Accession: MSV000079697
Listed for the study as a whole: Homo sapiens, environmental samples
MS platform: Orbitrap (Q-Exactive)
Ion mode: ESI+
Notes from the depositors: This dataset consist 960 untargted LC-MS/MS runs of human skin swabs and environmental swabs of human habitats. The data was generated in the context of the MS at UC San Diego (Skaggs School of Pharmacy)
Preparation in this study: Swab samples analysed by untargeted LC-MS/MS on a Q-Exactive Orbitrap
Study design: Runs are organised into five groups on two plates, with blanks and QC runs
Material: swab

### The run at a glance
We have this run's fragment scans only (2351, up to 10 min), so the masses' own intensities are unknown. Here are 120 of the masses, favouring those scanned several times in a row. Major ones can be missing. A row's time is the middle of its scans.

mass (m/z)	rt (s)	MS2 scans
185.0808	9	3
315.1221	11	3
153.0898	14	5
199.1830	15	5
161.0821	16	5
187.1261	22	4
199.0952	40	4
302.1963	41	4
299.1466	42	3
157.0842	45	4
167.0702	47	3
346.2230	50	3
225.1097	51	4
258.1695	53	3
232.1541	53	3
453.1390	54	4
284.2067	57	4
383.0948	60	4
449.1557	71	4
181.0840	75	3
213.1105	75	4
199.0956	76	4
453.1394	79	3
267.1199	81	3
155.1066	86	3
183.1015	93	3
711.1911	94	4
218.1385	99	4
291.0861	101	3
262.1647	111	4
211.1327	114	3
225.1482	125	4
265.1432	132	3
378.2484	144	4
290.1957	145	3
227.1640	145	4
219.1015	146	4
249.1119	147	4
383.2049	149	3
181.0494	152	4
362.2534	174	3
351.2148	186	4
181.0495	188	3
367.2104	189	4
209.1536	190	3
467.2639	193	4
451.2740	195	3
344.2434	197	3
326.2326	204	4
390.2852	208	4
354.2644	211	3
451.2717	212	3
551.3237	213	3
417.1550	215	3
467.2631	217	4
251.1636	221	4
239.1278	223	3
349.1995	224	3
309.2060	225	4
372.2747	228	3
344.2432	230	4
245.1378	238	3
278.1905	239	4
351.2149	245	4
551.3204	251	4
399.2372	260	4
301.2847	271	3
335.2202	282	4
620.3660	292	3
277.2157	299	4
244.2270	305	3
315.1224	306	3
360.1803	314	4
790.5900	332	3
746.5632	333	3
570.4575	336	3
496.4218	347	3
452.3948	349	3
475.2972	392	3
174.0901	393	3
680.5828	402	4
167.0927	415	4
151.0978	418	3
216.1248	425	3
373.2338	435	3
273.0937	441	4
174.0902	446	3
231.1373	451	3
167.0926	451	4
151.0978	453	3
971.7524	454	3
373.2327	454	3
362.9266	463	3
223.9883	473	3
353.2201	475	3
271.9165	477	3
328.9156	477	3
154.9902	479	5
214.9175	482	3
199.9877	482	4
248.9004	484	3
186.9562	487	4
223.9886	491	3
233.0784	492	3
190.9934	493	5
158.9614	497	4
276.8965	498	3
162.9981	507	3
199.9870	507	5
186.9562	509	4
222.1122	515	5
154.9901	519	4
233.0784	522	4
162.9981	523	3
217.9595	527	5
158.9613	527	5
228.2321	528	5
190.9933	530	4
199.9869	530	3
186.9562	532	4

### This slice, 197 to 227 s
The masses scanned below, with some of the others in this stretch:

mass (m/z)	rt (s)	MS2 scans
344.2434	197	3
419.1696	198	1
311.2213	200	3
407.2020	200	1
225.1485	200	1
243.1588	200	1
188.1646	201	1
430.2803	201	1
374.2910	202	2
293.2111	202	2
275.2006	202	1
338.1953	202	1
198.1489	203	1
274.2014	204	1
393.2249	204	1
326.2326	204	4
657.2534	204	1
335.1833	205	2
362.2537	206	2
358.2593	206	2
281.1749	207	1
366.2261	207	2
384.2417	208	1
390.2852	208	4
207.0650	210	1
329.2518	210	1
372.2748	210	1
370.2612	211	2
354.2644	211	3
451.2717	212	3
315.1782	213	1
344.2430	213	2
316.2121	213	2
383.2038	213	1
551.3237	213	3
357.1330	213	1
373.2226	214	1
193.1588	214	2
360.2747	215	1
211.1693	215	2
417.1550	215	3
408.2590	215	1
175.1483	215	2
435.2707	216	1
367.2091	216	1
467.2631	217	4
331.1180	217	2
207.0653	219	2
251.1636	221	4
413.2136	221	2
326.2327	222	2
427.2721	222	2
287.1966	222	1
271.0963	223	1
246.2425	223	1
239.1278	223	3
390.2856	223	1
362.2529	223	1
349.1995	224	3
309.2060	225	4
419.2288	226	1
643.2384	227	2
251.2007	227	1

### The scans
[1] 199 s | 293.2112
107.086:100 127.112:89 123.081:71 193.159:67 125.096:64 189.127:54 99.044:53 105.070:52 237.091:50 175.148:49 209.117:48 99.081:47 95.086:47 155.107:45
Composition C18H29O3+; not identified further.
Peak formulas, by exact mass: 209.117 C12H17O3+ (C6H12 lost) | 193.159 C13H21O+ | 189.127 C13H17O+ | 175.148 C13H19+ | 155.107 C9H15O2+ | 127.112 C8H15O+ | 107.086 C8H11+ | 105.070 C8H9+ | 99.081 C6H11O+ | 99.044 C5H7O2+ | 95.086 C7H11+

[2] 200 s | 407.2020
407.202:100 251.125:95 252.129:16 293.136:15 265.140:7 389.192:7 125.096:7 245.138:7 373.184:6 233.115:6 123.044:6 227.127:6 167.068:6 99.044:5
Tentative composition C20H32NaO7+. This scan alone may not settle the call.
Peak formulas, by exact mass: 407.202 precursor | 293.136 C14H22NaO5+ | 265.140 C13H22NaO4+ | 251.125 C12H20NaO4+ | 245.138 C12H21O5+ | 233.115 C12H18NaO3+ | 227.127 C12H19O4+ | 167.068 C7H12NaO3+ | 123.044 C7H7O2+ | 99.044 C5H7O2+

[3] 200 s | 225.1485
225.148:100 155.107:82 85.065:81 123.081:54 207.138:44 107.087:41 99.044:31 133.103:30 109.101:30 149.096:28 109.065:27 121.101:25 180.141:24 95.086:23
Composition C13H21O3+; not identified further.
Peak formulas, by exact mass: 225.148 precursor | 207.138 C13H19O2+ (H2O lost) | 155.107 C9H15O2+ (C4H6O lost) | 149.096 C10H13O+ (C3H8O2 lost) | 109.101 C8H13+ | 109.065 C7H9O+ | 99.044 C5H7O2+ | 95.086 C7H11+ | 85.065 C5H9O+

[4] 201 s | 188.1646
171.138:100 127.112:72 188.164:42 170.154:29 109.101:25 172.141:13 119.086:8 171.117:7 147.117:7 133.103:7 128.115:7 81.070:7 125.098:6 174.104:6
C10H22NO2+; most likely C10H21NO2 as [M+H]+. No structure assigned. Likely class: Organonitrogen compounds.
Possible structures for C10H21NO2 [M+H]+ (probability): NAE 8:0, CCCCCCCC(=O)NCCO: 0.35 | 2-aminoethyl octanoate, CCCCCCCC(=O)OCCN (in silico): 0.04 | none of these: 0.61
Peak formulas, by exact mass: 188.164 precursor | 171.138 C10H19O2+ (NH3 lost) | 170.154 C10H20NO+ (H2O lost) | 127.112 C8H15O+ (C2H7NO lost) | 109.101 C8H13+ | 81.070 C6H9+

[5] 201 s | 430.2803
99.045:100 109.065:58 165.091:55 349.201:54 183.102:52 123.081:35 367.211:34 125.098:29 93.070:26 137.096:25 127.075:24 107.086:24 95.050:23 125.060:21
C22H40NO7+; most likely C22H36O7 as [M+NH4]+. No structure assigned. This scan alone may not settle the call.
Peak formulas, by exact mass: 367.211 C20H31O6+ | 349.201 C20H29O5+ | 183.102 C10H15O3+ | 165.091 C10H13O2+ | 137.096 C9H13O+ | 127.075 C7H11O2+ | 125.060 C7H9O2+ | 109.065 C7H9O+ | 107.086 C8H11+ | 99.045 C5H7O2+ | 95.050 C6H7O+ | 93.070 C7H9+

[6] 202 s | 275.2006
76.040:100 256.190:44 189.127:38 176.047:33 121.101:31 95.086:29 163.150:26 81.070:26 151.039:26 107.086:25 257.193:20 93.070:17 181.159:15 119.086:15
Composition C18H27O2+; not identified further.
Peak formulas, by exact mass: 189.127 C13H17O+ (C5H10O lost) | 181.159 C12H21O+ (C6H6O lost) | 119.086 C9H11+ | 107.086 C8H11+ | 95.086 C7H11+ | 93.070 C7H9+ | 81.070 C6H9+

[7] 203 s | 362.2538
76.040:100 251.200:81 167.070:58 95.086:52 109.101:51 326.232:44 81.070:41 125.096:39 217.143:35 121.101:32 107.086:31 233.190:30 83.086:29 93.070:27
Tentative composition C18H36NO6+.
Peak formulas, by exact mass: 326.232 C18H32NO4+ (2 H2O lost) | 251.200 C16H27O2+ | 233.190 C16H25O+ | 217.143 C11H21O4+ | 167.070 C9H11O3+ | 109.101 C8H13+ | 107.086 C8H11+ | 95.086 C7H11+ | 93.070 C7H9+ | 83.086 C6H11+ | 81.070 C6H9+ | 76.040 C2H6NO2+

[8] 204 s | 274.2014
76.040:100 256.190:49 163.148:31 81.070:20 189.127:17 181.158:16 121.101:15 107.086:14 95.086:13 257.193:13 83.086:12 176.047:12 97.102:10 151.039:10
[M+H]+ of C14H27NO4; a weak lead is 3-hydroxylauroyl glycine, CCCCCCCCCC(O)CC(=O)NCC(=O)O or something close to it. The candidate was generated in silico. Likely class: Carboxylic acids and derivatives.
Peak formulas, by exact mass: 256.190 C14H26NO3+ (H2O lost) | 189.127 C13H17O+ | 181.158 C12H21O+ (C2H7NO3 lost) | 163.148 C12H19+ | 107.086 C8H11+ | 97.102 C7H13+ | 95.086 C7H11+ | 83.086 C6H11+ | 81.070 C6H9+ | 76.040 C2H6NO2+

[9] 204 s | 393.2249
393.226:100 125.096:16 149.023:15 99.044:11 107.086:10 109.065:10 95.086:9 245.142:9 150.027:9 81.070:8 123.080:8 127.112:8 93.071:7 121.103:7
C20H34NaO6+; most likely C20H34O6 as [M+Na]+. No structure assigned. This scan alone may not settle the call.
Peak formulas, by exact mass: 393.226 precursor | 149.023 C8H5O3+ | 127.112 C8H15O+ | 109.065 C7H9O+ | 107.086 C8H11+ | 99.044 C5H7O2+ | 95.086 C7H11+ | 81.070 C6H9+

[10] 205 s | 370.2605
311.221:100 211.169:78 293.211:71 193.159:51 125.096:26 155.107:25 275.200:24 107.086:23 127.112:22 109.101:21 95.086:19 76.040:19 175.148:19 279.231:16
Low-mass fragments fit 155.107 C9H15O2+, 127.112 C8H15O+, 109.101 C8H13+, 107.086 C8H11+, 95.086 C7H11+, 76.040 C2H6NO2+.

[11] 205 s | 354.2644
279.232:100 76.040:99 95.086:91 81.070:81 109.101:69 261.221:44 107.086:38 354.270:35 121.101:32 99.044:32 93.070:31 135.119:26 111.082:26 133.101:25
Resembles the [M+H]+ spectrum of FA 18:3 amide of glycine (m/z 336.2533); the precursor differs by +H2O. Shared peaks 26, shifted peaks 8. That gives C20H36NO4+. The scaffold is a hypothesis.
Peak formulas, by exact mass: 279.232 C18H31O2+ (C2H5NO2 lost) | 261.221 C18H29O+ (C2H7NO3 lost) | 133.101 C10H13+ | 109.101 C8H13+ | 107.086 C8H11+ | 95.086 C7H11+ | 93.070 C7H9+ | 81.070 C6H9+ | 76.040 C2H6NO2+

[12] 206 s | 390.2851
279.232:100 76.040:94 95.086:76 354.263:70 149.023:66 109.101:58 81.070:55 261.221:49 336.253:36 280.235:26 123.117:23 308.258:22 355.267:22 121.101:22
C20H40NO6+; most likely C20H39NO6 as [M+H]+. No structure assigned. Likely class: Carboxylic acids and derivatives.
Possible structures for C20H39NO6 [M+H]+ (probability): O=C(O)CNC(=O)CCCCCCCC(O)C(O)CCCCCCCCO (in silico): 0.12 | none of these: 0.88
Peak formulas, by exact mass: 354.263 C20H36NO4+ (2 H2O lost) | 336.253 C20H34NO3+ (3 H2O lost) | 308.258 C19H34NO2+ | 279.232 C18H31O2+ | 261.221 C18H29O+ | 149.023 C8H5O3+ | 123.117 C9H15+ | 109.101 C8H13+ | 95.086 C7H11+ | 81.070 C6H9+ | 76.040 C2H6NO2+

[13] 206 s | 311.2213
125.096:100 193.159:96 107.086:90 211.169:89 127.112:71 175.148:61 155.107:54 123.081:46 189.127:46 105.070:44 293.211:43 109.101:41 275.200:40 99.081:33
Composition C18H31O4+; not identified further.
Peak formulas, by exact mass: 293.211 C18H29O3+ (H2O lost) | 275.200 C18H27O2+ (2 H2O lost) | 211.169 C13H23O2+ | 193.159 C13H21O+ | 175.148 C13H19+ | 155.107 C9H15O2+ | 127.112 C8H15O+ | 109.101 C8H13+ | 107.086 C8H11+ | 105.070 C8H9+ | 99.081 C6H11O+

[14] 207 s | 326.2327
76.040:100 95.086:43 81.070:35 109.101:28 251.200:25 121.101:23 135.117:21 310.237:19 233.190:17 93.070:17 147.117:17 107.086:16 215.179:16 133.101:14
Composition C18H32NO4+; not identified further. Likely class: Carboxylic acids and derivatives.
Peak formulas, by exact mass: 251.200 C16H27O2+ (C2H5NO2 lost) | 233.190 C16H25O+ (C2H7NO3 lost) | 215.179 C16H23+ | 147.117 C11H15+ | 135.117 C10H15+ | 133.101 C10H13+ | 109.101 C8H13+ | 107.086 C8H11+ | 95.086 C7H11+ | 93.070 C7H9+ | 81.070 C6H9+ | 76.040 C2H6NO2+

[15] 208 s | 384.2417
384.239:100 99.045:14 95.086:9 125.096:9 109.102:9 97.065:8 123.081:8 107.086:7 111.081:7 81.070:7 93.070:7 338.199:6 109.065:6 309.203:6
Losses from the precursor: C2H6O to 338.199. Low-mass fragments fit 111.081 C7H11O+, 109.102 C8H13+, 109.065 C7H9O+, 107.086 C8H11+, 99.045 C5H7O2+, 97.065 C6H9O+, 95.086 C7H11+, 93.070 C7H9+, 81.070 C6H9+.

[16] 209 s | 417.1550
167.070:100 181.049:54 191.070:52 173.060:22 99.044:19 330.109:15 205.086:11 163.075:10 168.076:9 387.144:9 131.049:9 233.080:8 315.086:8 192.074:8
Composition C22H25O8+; not identified further.
Peak formulas, by exact mass: 387.144 C21H23O7+ (CH2O lost) | 330.109 C18H18O6+• | 315.086 C17H15O6+ | 233.080 C13H13O4+ | 205.086 C12H13O3+ | 191.070 C11H11O3+ | 181.049 C9H9O4+ | 173.060 C11H9O2+ | 167.070 C9H11O3+ | 163.075 C10H11O2+ | 131.049 C9H7O+ | 99.044 C5H7O2+

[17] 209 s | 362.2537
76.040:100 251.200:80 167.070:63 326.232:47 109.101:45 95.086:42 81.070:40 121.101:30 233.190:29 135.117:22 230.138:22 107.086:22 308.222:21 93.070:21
C18H36NO6+; most likely C18H35NO6 as [M+H]+. No structure assigned. Likely class: Carboxylic acids and derivatives.
Possible structures for C18H35NO6 [M+H]+ (probability): O=C(O)CNC(=O)CCCCCCCC(O)C(O)CCCCCCO (in silico): 0.16 | none of these: 0.84
Peak formulas, by exact mass: 326.232 C18H32NO4+ (2 H2O lost) | 308.222 C18H30NO3+ (3 H2O lost) | 251.200 C16H27O2+ | 233.190 C16H25O+ | 230.138 C11H20NO4+ | 167.070 C9H11O3+ | 135.117 C10H15+ | 109.101 C8H13+ | 107.086 C8H11+ | 95.086 C7H11+ | 93.070 C7H9+ | 81.070 C6H9+ | 76.040 C2H6NO2+

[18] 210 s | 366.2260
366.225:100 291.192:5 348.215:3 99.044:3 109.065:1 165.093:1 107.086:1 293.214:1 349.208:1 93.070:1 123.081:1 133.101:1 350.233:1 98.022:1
Losses from the precursor: H2O to 348.215. Low-mass fragments fit 133.101 C10H13+, 109.065 C7H9O+, 107.086 C8H11+, 99.044 C5H7O2+, 93.070 C7H9+.

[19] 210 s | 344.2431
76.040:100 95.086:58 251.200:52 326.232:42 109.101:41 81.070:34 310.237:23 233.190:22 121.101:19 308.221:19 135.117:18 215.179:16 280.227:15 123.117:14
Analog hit: 3-hydroxyhexadecanoyl glycine | CCCCCCCCCCCCCC(O)CC(=O)NCC(=O)O | [M+H]+ | delta +13.9793 | +O -H2. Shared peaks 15, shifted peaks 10. Likely C18H33NO5, observed as [M+H]+. The link is tentative.
Peak formulas, by exact mass: 326.232 C18H32NO4+ (H2O lost) | 308.221 C18H30NO3+ (2 H2O lost) | 280.227 C17H30NO2+ (CH2O2 + H2O lost) | 251.200 C16H27O2+ (C2H7NO3 lost) | 233.190 C16H25O+ | 135.117 C10H15+ | 123.117 C9H15+ | 109.101 C8H13+ | 95.086 C7H11+ | 81.070 C6H9+ | 76.040 C2H6NO2+

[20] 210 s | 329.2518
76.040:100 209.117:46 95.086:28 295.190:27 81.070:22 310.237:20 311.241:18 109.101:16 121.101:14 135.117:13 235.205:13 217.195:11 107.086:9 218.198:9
Tentative composition C18H34NO4+. The selected precursor is its M+1 isotope peak.

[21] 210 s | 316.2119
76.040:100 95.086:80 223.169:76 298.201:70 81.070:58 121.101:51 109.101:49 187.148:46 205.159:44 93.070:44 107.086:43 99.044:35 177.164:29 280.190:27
C16H30NO5+; most likely C16H29NO5 as [M+H]+. No structure assigned. Likely class: Carboxylic acids and derivatives.
Peak formulas, by exact mass: 298.201 C16H28NO4+ (H2O lost) | 280.190 C16H26NO3+ (2 H2O lost) | 223.169 C14H23O2+ (C2H7NO3 lost) | 205.159 C14H21O+ | 187.148 C14H19+ | 177.164 C13H21+ | 109.101 C8H13+ | 107.086 C8H11+ | 99.044 C5H7O2+ | 95.086 C7H11+ | 93.070 C7H9+ | 81.070 C6H9+ | 76.040 C2H6NO2+

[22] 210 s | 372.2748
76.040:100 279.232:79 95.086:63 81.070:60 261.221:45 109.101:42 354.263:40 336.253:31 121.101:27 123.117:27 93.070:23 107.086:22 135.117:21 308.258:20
Elutes with scan 12, and together they fit one molecule, C20H39NO6, as [M+H]+ there and [M+H-H2O]+ here. The ion is then C20H38NO5+.
Peak formulas, by exact mass: 354.263 C20H36NO4+ (H2O lost) | 336.253 C20H34NO3+ (2 H2O lost) | 308.258 C19H34NO2+ (CH2O2 + H2O lost) | 279.232 C18H31O2+ (C2H7NO3 lost) | 261.221 C18H29O+ | 135.117 C10H15+ | 123.117 C9H15+ | 109.101 C8H13+ | 107.086 C8H11+ | 95.086 C7H11+ | 93.070 C7H9+ | 81.070 C6H9+ | 76.040 C2H6NO2+

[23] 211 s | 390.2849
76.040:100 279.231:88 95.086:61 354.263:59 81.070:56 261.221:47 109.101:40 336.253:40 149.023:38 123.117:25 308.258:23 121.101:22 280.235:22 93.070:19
C20H40NO6+; most likely C20H39NO6 as [M+H]+. No structure assigned.
Possible structures for C20H39NO6 [M+H]+ (probability): O=C(O)CNC(=O)CCCCCCCC(O)C(O)CCCCCCCCO (in silico): 0.12 | none of these: 0.88
Peak formulas, by exact mass: 354.263 C20H36NO4+ (2 H2O lost) | 336.253 C20H34NO3+ (3 H2O lost) | 308.258 C19H34NO2+ | 279.231 C18H31O2+ | 261.221 C18H29O+ | 149.023 C8H5O3+ | 123.117 C9H15+ | 109.101 C8H13+ | 95.086 C7H11+ | 93.070 C7H9+ | 81.070 C6H9+ | 76.040 C2H6NO2+

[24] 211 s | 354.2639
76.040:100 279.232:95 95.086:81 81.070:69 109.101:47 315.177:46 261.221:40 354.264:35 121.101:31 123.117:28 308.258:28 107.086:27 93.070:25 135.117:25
Appears at about the same time as scan 12, and together they fit one molecule, C20H39NO6, as [M+H]+ there and [M+H-2H2O]+ here. So this ion is probably C20H36NO4+.
Peak formulas, by exact mass: 354.264 precursor | 308.258 C19H34NO2+ (CH2O2 lost) | 279.232 C18H31O2+ (C2H5NO2 lost) | 261.221 C18H29O+ (C2H7NO3 lost) | 135.117 C10H15+ | 123.117 C9H15+ | 109.101 C8H13+ | 107.086 C8H11+ | 95.086 C7H11+ | 93.070 C7H9+ | 81.070 C6H9+ | 76.040 C2H6NO2+

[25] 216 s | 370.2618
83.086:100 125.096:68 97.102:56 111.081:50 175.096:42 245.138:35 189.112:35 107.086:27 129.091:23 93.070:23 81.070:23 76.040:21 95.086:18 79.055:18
Low-mass fragments fit 129.091 C7H13O2+, 111.081 C7H11O+, 107.086 C8H11+, 97.102 C7H13+, 95.086 C7H11+, 93.070 C7H9+, 83.086 C6H11+, 81.070 C6H9+, 79.055 C6H7+, 76.040 C2H6NO2+.

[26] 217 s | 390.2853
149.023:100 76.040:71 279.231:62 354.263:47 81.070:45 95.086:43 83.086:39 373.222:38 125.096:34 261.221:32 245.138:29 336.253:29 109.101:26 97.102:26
C20H40NO6+; most likely C20H39NO6 as [M+H]+. No structure assigned. This scan alone may not settle the call.
Possible structures for C20H39NO6 [M+H]+ (probability): O=C(O)CNC(=O)CCCCCCCC(O)C(O)CCCCCCCCO (in silico): 0.10 | none of these: 0.90
Peak formulas, by exact mass: 354.263 C20H36NO4+ (2 H2O lost) | 336.253 C20H34NO3+ (3 H2O lost) | 279.231 C18H31O2+ | 261.221 C18H29O+ | 245.138 C12H21O5+ | 149.023 C8H5O3+ | 109.101 C8H13+ | 97.102 C7H13+ | 95.086 C7H11+ | 83.086 C6H11+ | 81.070 C6H9+ | 76.040 C2H6NO2+

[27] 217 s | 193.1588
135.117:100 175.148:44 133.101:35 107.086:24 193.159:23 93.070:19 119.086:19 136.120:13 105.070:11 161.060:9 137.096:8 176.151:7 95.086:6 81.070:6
C13H21O+; most likely C13H20O as [M+H]+. No structure assigned.
Possible structures for C13H20O [M+H]+ (probability): Ionone, CC(=O)C=CC1C(C)=CCCC1(C)C: 0.10 | 1-(3-methyl-6-prop-1-en-2-ylcyclohex-2-en-1-yl)propan-2-one, C=C(C)C1CCC(C)=CC1CC(C)=O: 0.05 | pseudoionone, CC(=O)C=CC=C(C)CCC=C(C)C: 0.04 | none of these: 0.81
Peak formulas, by exact mass: 193.159 precursor | 175.148 C13H19+ (H2O lost) | 137.096 C9H13O+ (C4H8 lost) | 135.117 C10H15+ (C3H6O lost) | 133.101 C10H13+ (C3H8O lost) | 119.086 C9H11+ (C4H10O lost) | 107.086 C8H11+ (C5H10O lost) | 105.070 C8H9+ (C5H12O lost) | 95.086 C7H11+ (C6H10O lost) | 93.070 C7H9+ | 81.070 C6H9+

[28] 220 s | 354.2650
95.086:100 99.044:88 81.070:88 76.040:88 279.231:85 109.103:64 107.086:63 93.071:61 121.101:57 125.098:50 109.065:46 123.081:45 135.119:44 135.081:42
This mass peaks at the same time as that of scan 12, and together they fit one molecule, C20H39NO6, as [M+H]+ there and [M+H-2H2O]+ here. The ion is then C20H36NO4+.
Peak formulas, by exact mass: 279.231 C18H31O2+ (C2H5NO2 lost) | 109.065 C7H9O+ | 107.086 C8H11+ | 99.044 C5H7O2+ | 95.086 C7H11+ | 81.070 C6H9+ | 76.040 C2H6NO2+

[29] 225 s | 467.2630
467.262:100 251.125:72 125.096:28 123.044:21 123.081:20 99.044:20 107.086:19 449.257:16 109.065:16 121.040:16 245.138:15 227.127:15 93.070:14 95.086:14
Tentative composition C25H39O8+. This scan alone may not settle the call.
Peak formulas, by exact mass: 467.262 precursor | 245.138 C12H21O5+ | 123.044 C7H7O2+ | 109.065 C7H9O+ | 107.086 C8H11+ | 99.044 C5H7O2+ | 95.086 C7H11+ | 93.070 C7H9+

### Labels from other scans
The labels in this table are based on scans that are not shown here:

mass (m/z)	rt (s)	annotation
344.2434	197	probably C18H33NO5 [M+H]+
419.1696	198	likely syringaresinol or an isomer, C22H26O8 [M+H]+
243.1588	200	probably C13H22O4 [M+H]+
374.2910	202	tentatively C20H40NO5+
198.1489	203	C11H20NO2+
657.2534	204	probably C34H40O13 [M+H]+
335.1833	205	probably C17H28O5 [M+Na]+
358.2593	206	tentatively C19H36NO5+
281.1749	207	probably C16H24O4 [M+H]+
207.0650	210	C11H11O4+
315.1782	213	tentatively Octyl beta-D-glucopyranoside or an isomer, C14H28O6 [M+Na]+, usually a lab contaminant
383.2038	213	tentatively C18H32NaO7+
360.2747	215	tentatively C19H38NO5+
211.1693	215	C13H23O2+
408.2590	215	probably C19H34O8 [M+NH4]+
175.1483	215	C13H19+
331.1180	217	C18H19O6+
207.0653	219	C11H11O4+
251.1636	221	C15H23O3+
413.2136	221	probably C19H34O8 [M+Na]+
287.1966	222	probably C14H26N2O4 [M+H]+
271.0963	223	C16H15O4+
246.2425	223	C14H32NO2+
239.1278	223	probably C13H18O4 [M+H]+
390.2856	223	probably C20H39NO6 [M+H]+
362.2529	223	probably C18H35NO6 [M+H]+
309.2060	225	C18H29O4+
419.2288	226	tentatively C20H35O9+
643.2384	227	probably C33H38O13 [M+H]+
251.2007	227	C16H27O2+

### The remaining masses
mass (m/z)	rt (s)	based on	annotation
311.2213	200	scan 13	C18H31O4+
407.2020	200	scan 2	tentatively C20H32NaO7+
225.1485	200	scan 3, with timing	probably [M+H-H2O]+ of the molecule that gives 243.1588 (C13H22O4)
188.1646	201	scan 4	probably C10H21NO2 [M+H]+
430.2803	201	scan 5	probably C22H36O7 [M+NH4]+
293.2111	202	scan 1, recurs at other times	C18H29O3+ (perhaps background, or a peak's tail)
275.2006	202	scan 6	C18H27O2+
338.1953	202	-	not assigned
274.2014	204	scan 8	tentatively 3-hydroxylauroyl glycine or an isomer, C14H27NO4 [M+H]+
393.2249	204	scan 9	probably C20H34O6 [M+Na]+
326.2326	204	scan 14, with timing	probably [M+H-2H2O]+ of the molecule that gives 362.2537 (C18H35NO6)
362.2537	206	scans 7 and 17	probably C18H35NO6 [M+H]+
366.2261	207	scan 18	not assigned
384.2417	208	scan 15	not assigned
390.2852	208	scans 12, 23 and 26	probably C20H39NO6 [M+H]+
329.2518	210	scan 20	perhaps an isotope peak of C18H34NO4+
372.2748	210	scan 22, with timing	probably [M+H-H2O]+ of the molecule that gives 390.2852 (C20H39NO6)
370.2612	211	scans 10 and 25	not assigned
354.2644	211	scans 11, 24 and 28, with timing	probably [M+H-2H2O]+ of the molecule that gives 390.2852 (C20H39NO6)
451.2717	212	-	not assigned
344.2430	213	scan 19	probably C18H33NO5 [M+H]+
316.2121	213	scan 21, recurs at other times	probably C16H29NO5 [M+H]+ (perhaps background, or a peak's tail)
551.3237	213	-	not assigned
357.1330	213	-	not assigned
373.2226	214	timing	probably [M+H-H2O]+ of the molecule that gives 408.2590 (C19H34O8)
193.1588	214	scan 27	probably C13H20O [M+H]+
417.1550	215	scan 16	C22H25O8+
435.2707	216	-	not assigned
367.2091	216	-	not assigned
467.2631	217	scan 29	tentatively C25H39O8+
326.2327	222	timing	probably [M+H-2H2O]+ of the molecule that gives 362.2529 (C18H35NO6)
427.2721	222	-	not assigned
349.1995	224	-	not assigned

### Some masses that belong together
- At 200 s, 2 masses probably come from one molecule, C13H22O4: 243.1588 [M+H]+ and 225.1485 [M+H-H2O]+.
- At 206 s, 2 masses probably come from one molecule, C18H35NO6: 362.2537 [M+H]+ and 326.2326 [M+H-2H2O]+.
- At 208 s, 3 masses probably come from one molecule, C20H39NO6: 390.2852 [M+H]+, 372.2748 [M+H-H2O]+ and 354.2644 [M+H-2H2O]+.
- At 215 s, 2 masses probably come from one molecule, C19H34O8: 408.2590 [M+NH4]+ and 373.2226 [M+H-H2O]+.
- At 223 s, 2 masses probably come from one molecule, C18H35NO6: 362.2529 [M+H]+ and 326.2327 [M+H-2H2O]+.